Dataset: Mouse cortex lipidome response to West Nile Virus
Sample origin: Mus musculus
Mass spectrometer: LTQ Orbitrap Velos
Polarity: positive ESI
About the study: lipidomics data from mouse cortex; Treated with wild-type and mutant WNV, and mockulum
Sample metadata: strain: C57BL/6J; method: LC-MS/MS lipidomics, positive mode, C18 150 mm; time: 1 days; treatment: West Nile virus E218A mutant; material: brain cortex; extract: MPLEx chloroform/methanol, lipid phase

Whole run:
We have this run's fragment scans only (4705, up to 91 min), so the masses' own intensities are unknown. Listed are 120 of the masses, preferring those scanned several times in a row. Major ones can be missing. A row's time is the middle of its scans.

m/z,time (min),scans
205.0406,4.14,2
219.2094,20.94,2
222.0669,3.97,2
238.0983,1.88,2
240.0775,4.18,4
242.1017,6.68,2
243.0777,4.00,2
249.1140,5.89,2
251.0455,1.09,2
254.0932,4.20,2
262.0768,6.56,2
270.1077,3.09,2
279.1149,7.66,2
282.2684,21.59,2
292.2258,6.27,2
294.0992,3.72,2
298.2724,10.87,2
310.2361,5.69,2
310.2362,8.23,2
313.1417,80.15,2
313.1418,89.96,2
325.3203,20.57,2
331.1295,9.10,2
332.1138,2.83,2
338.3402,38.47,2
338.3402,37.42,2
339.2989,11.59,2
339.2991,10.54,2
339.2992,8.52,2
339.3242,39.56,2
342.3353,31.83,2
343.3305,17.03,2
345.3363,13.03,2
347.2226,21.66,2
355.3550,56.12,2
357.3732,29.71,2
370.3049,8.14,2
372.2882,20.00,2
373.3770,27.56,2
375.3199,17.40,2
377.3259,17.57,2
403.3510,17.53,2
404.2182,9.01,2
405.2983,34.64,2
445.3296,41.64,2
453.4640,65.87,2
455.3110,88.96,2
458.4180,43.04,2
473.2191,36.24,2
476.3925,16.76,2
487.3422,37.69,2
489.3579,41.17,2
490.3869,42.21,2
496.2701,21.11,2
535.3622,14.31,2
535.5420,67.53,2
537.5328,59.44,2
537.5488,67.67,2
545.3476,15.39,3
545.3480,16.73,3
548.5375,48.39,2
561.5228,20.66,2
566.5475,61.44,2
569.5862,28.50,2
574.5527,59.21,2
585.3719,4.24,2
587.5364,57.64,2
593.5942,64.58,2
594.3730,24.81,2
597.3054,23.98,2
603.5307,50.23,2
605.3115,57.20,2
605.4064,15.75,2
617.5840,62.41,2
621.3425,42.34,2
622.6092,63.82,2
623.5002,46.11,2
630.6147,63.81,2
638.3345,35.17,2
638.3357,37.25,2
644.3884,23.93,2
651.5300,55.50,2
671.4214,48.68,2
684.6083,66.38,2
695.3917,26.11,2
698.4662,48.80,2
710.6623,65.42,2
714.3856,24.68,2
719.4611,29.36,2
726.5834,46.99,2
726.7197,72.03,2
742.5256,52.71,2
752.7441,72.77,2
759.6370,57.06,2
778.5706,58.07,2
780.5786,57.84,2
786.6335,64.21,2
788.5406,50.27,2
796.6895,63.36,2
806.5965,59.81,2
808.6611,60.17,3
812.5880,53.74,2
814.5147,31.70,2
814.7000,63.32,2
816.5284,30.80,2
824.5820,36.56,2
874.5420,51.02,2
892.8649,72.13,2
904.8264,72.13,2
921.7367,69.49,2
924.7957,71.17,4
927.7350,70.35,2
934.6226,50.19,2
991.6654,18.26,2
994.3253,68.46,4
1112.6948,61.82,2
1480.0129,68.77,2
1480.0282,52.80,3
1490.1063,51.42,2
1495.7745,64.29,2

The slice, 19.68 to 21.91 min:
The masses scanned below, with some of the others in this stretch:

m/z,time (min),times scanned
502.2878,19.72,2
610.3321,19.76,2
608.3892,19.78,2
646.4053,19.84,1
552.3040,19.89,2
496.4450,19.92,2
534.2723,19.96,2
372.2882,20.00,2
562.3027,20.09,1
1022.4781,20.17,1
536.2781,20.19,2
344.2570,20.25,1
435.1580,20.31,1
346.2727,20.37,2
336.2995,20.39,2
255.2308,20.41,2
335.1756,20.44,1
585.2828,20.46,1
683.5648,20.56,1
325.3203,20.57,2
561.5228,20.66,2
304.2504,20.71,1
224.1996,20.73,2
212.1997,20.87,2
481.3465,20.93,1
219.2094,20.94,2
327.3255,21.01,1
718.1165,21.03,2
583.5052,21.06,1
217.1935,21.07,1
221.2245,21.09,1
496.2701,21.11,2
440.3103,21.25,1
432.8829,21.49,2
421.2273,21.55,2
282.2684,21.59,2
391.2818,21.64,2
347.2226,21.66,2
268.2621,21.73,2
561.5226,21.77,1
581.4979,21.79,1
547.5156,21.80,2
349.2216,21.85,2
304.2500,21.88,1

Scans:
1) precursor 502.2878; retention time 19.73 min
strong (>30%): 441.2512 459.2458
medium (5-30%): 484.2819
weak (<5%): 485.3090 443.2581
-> The ion is C23H46NNaO7P+. This scan alone may not settle the call. Some main peaks are unassigned, so the spectrum may be mixed.

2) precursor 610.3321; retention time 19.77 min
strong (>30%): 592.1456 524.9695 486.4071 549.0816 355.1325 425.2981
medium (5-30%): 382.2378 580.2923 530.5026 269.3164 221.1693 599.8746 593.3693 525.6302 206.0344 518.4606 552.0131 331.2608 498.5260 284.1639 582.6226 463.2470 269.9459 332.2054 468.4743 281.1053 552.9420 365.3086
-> Reads as siloxane background ion. This scan alone may not settle the call.

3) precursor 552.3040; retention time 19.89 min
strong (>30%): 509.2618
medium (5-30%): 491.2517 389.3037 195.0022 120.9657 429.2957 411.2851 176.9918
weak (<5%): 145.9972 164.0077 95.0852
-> Tentatively the lipid LPE 22:4 (C27H48NO7P, [M+Na]+).
Peaks:
- m/z 145.9972 C2H6NNaO3P+
- m/z 176.9918 C3H7NaO5P+
- m/z 195.0022 C3H9NaO6P+
- m/z 389.3037 C25H41O3+
- m/z 411.2851 C25H40NaO3+
- m/z 491.2517 C25H41NaO6P+ loss of C2H7NO
- m/z 509.2618 C25H43NaO7P+ loss of C2H5N

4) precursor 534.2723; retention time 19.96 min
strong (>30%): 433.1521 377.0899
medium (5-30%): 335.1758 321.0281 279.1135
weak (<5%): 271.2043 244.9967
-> Tentative composition C34H36N3O3+. This scan alone may not settle the call.
Peaks:
- m/z 271.2043 C19H27O+
- m/z 335.1758 C21H23N2O2+
- m/z 377.0899 C24H13N2O3+
- m/z 433.1521 C28H21N2O3+

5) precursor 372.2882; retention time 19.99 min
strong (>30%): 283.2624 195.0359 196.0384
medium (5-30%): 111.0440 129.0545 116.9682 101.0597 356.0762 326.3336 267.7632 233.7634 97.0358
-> Small ions: 129.0545 C6H9O3+, 111.0440 C6H7O2+, 101.0597 C5H9O2+.

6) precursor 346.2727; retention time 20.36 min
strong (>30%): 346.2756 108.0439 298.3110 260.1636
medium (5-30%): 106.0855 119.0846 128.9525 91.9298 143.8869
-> Likely formula C22H35NO2 ([M+H]+, ion C22H36NO2+).
Peaks:
- m/z 106.0855 C4H12NO2+
- m/z 108.0439 C6H6NO+
- m/z 119.0846 C9H11+
- m/z 260.1636 C16H22NO2+ loss of C6H14
- m/z 346.2756 C22H36NO2+ precursor
Ranked candidates for C22H35NO2 [M+H]+:
- Himbacine, CC1OC(=O)C2CC3CCCCC3C(C=CC3CCCC(C)N3C)C12 0.47
- something else 0.53

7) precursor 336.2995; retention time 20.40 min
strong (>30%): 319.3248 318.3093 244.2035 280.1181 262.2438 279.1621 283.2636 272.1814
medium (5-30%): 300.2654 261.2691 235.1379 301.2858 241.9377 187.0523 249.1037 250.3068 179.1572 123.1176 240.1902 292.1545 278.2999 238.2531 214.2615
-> Tentative composition C20H38N3O+. This scan alone may not settle the call. Some main peaks are unassigned, so the spectrum may be mixed.

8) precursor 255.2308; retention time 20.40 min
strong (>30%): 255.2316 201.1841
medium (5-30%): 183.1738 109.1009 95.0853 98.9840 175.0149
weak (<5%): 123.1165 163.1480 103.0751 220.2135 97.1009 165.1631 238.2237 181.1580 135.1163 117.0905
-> The ion is C16H31O2+.
Peaks:
- m/z 95.0853 C7H11+
- m/z 97.1009 C7H13+
- m/z 103.0751 C5H11O2+
- m/z 109.1009 C8H13+
- m/z 123.1165 C9H15+
- m/z 183.1738 C12H23O+ loss of C4H8O
- m/z 201.1841 C12H25O2+ loss of C4H6
- m/z 255.2316 C16H31O2+ precursor

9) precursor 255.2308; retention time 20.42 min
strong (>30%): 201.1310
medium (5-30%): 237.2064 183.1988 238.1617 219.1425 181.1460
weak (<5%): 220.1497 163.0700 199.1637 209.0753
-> The ion is C16H31O2+. This scan alone may not settle the call. Some main peaks are unassigned, so the spectrum may be mixed.

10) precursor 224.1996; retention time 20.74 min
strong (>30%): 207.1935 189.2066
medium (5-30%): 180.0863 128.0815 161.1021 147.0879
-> Tentative composition C14H26NO+. Some main peaks are unassigned, so the spectrum may be mixed.

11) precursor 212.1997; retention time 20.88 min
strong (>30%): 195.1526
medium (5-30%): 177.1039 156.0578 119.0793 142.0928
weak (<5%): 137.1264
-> Tentative composition C13H26NO+. Some main peaks are unassigned, so the spectrum may be mixed.

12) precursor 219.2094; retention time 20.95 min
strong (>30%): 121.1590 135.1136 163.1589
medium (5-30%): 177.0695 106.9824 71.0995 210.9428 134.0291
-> The ion is C16H27+. This scan alone may not settle the call. Some main peaks are unassigned, so the spectrum may be mixed.

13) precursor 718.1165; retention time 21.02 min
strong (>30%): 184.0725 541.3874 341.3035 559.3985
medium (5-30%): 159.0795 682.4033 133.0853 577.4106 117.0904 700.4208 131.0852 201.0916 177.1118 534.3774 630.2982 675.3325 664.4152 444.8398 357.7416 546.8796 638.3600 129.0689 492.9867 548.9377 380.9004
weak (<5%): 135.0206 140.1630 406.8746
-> Small ions: 131.0852 C10H11+, 129.0689 C10H9+.

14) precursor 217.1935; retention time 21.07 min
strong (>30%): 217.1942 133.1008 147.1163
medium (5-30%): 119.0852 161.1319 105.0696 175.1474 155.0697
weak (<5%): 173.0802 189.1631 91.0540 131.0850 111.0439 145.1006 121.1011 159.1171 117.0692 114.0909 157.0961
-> The ion is C16H25+.
Peaks:
- m/z 91.0540 C7H7+
- m/z 105.0696 C8H9+
- m/z 119.0852 C9H11+ loss of C7H14
- m/z 131.0850 C10H11+ loss of C6H14
- m/z 133.1008 C10H13+ loss of C6H12
- m/z 145.1006 C11H13+ loss of C5H12
- m/z 147.1163 C11H15+ loss of C5H10
- m/z 161.1319 C12H17+ loss of C4H8
- m/z 175.1474 C13H19+ loss of C3H6
- m/z 189.1631 C14H21+ loss of C2H4
- m/z 217.1942 C16H25+ precursor

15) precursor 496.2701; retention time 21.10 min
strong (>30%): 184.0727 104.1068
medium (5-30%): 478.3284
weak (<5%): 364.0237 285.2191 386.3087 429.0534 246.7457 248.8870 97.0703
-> Small ions: 104.1068 C5H14NO+. Possible markers: 104.1068 (choline). Candidate ion formulas, none certain: C26H42NO6S+, score 0.47.

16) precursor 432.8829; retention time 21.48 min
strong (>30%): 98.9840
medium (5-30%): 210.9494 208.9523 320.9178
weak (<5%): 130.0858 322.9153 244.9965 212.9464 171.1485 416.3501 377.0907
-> Reads as inorganic or metal-containing ion.

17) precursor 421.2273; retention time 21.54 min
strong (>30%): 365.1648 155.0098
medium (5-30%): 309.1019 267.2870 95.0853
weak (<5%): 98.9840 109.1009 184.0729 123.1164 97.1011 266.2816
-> Precursor loses C4H8 to 365.1648. Small ions: 95.0853 C7H11+.

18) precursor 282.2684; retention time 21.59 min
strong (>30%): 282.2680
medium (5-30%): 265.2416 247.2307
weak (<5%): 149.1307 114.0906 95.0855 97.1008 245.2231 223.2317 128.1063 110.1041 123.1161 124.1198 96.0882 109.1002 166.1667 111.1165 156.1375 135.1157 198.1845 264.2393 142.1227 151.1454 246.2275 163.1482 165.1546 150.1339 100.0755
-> Precursor loses NH3 to 265.2416.

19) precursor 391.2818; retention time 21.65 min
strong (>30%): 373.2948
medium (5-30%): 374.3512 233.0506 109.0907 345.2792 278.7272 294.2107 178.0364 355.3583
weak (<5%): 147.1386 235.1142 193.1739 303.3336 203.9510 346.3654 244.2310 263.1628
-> Tentative composition C24H39O4+.

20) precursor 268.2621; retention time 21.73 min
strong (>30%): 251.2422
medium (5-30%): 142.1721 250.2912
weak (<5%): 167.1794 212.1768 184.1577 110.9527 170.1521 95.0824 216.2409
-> Tentative composition C17H34NO+. Some main peaks are unassigned, so the spectrum may be mixed.

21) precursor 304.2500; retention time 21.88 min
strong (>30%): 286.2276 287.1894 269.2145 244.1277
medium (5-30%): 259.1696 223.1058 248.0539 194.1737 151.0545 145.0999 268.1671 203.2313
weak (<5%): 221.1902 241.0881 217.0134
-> Precursor loses H2O + NH3 to 269.2145.

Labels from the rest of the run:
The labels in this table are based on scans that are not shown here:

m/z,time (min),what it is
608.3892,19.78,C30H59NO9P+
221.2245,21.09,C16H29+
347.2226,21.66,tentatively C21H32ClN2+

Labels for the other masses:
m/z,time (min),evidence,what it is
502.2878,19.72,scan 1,probably C23H46NNaO7P+ (the spectrum may be mixed)
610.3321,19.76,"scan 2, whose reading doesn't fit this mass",unlabelled
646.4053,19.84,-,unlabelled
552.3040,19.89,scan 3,"tentatively LPE 22:4, C27H48NO7P [M+Na]+"
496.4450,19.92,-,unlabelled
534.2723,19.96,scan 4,tentatively C34H36N3O3+
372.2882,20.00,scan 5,unlabelled
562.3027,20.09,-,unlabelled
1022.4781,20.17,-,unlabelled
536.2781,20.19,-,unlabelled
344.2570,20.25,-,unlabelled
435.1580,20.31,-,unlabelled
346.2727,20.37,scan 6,probably C22H35NO2 [M+H]+
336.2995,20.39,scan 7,tentatively C20H38N3O+ (the spectrum may be mixed)
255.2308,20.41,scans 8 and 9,C16H31O2+
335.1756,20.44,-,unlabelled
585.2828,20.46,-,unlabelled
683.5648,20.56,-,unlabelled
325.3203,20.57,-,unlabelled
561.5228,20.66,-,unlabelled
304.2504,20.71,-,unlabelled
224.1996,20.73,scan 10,tentatively C14H26NO+ (the spectrum may be mixed)
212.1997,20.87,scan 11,tentatively C13H26NO+ (the spectrum may be mixed)
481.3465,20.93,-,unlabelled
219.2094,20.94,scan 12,probably C16H27+ (the spectrum may be mixed)
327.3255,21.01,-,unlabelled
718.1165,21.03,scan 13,unlabelled
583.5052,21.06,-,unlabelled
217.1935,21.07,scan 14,C16H25+
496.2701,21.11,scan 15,unlabelled
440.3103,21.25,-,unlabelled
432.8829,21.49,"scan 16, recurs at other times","probably an inorganic or metal-containing ion (perhaps background, or a peak's tail)"
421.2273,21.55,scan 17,unlabelled
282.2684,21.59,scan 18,unlabelled
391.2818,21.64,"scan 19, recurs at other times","tentatively C24H39O4+ (perhaps background, or a peak's tail)"
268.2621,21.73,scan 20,tentatively C17H34NO+ (the spectrum may be mixed)
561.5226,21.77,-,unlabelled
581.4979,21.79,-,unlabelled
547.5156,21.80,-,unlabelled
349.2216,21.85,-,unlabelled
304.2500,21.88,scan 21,unlabelled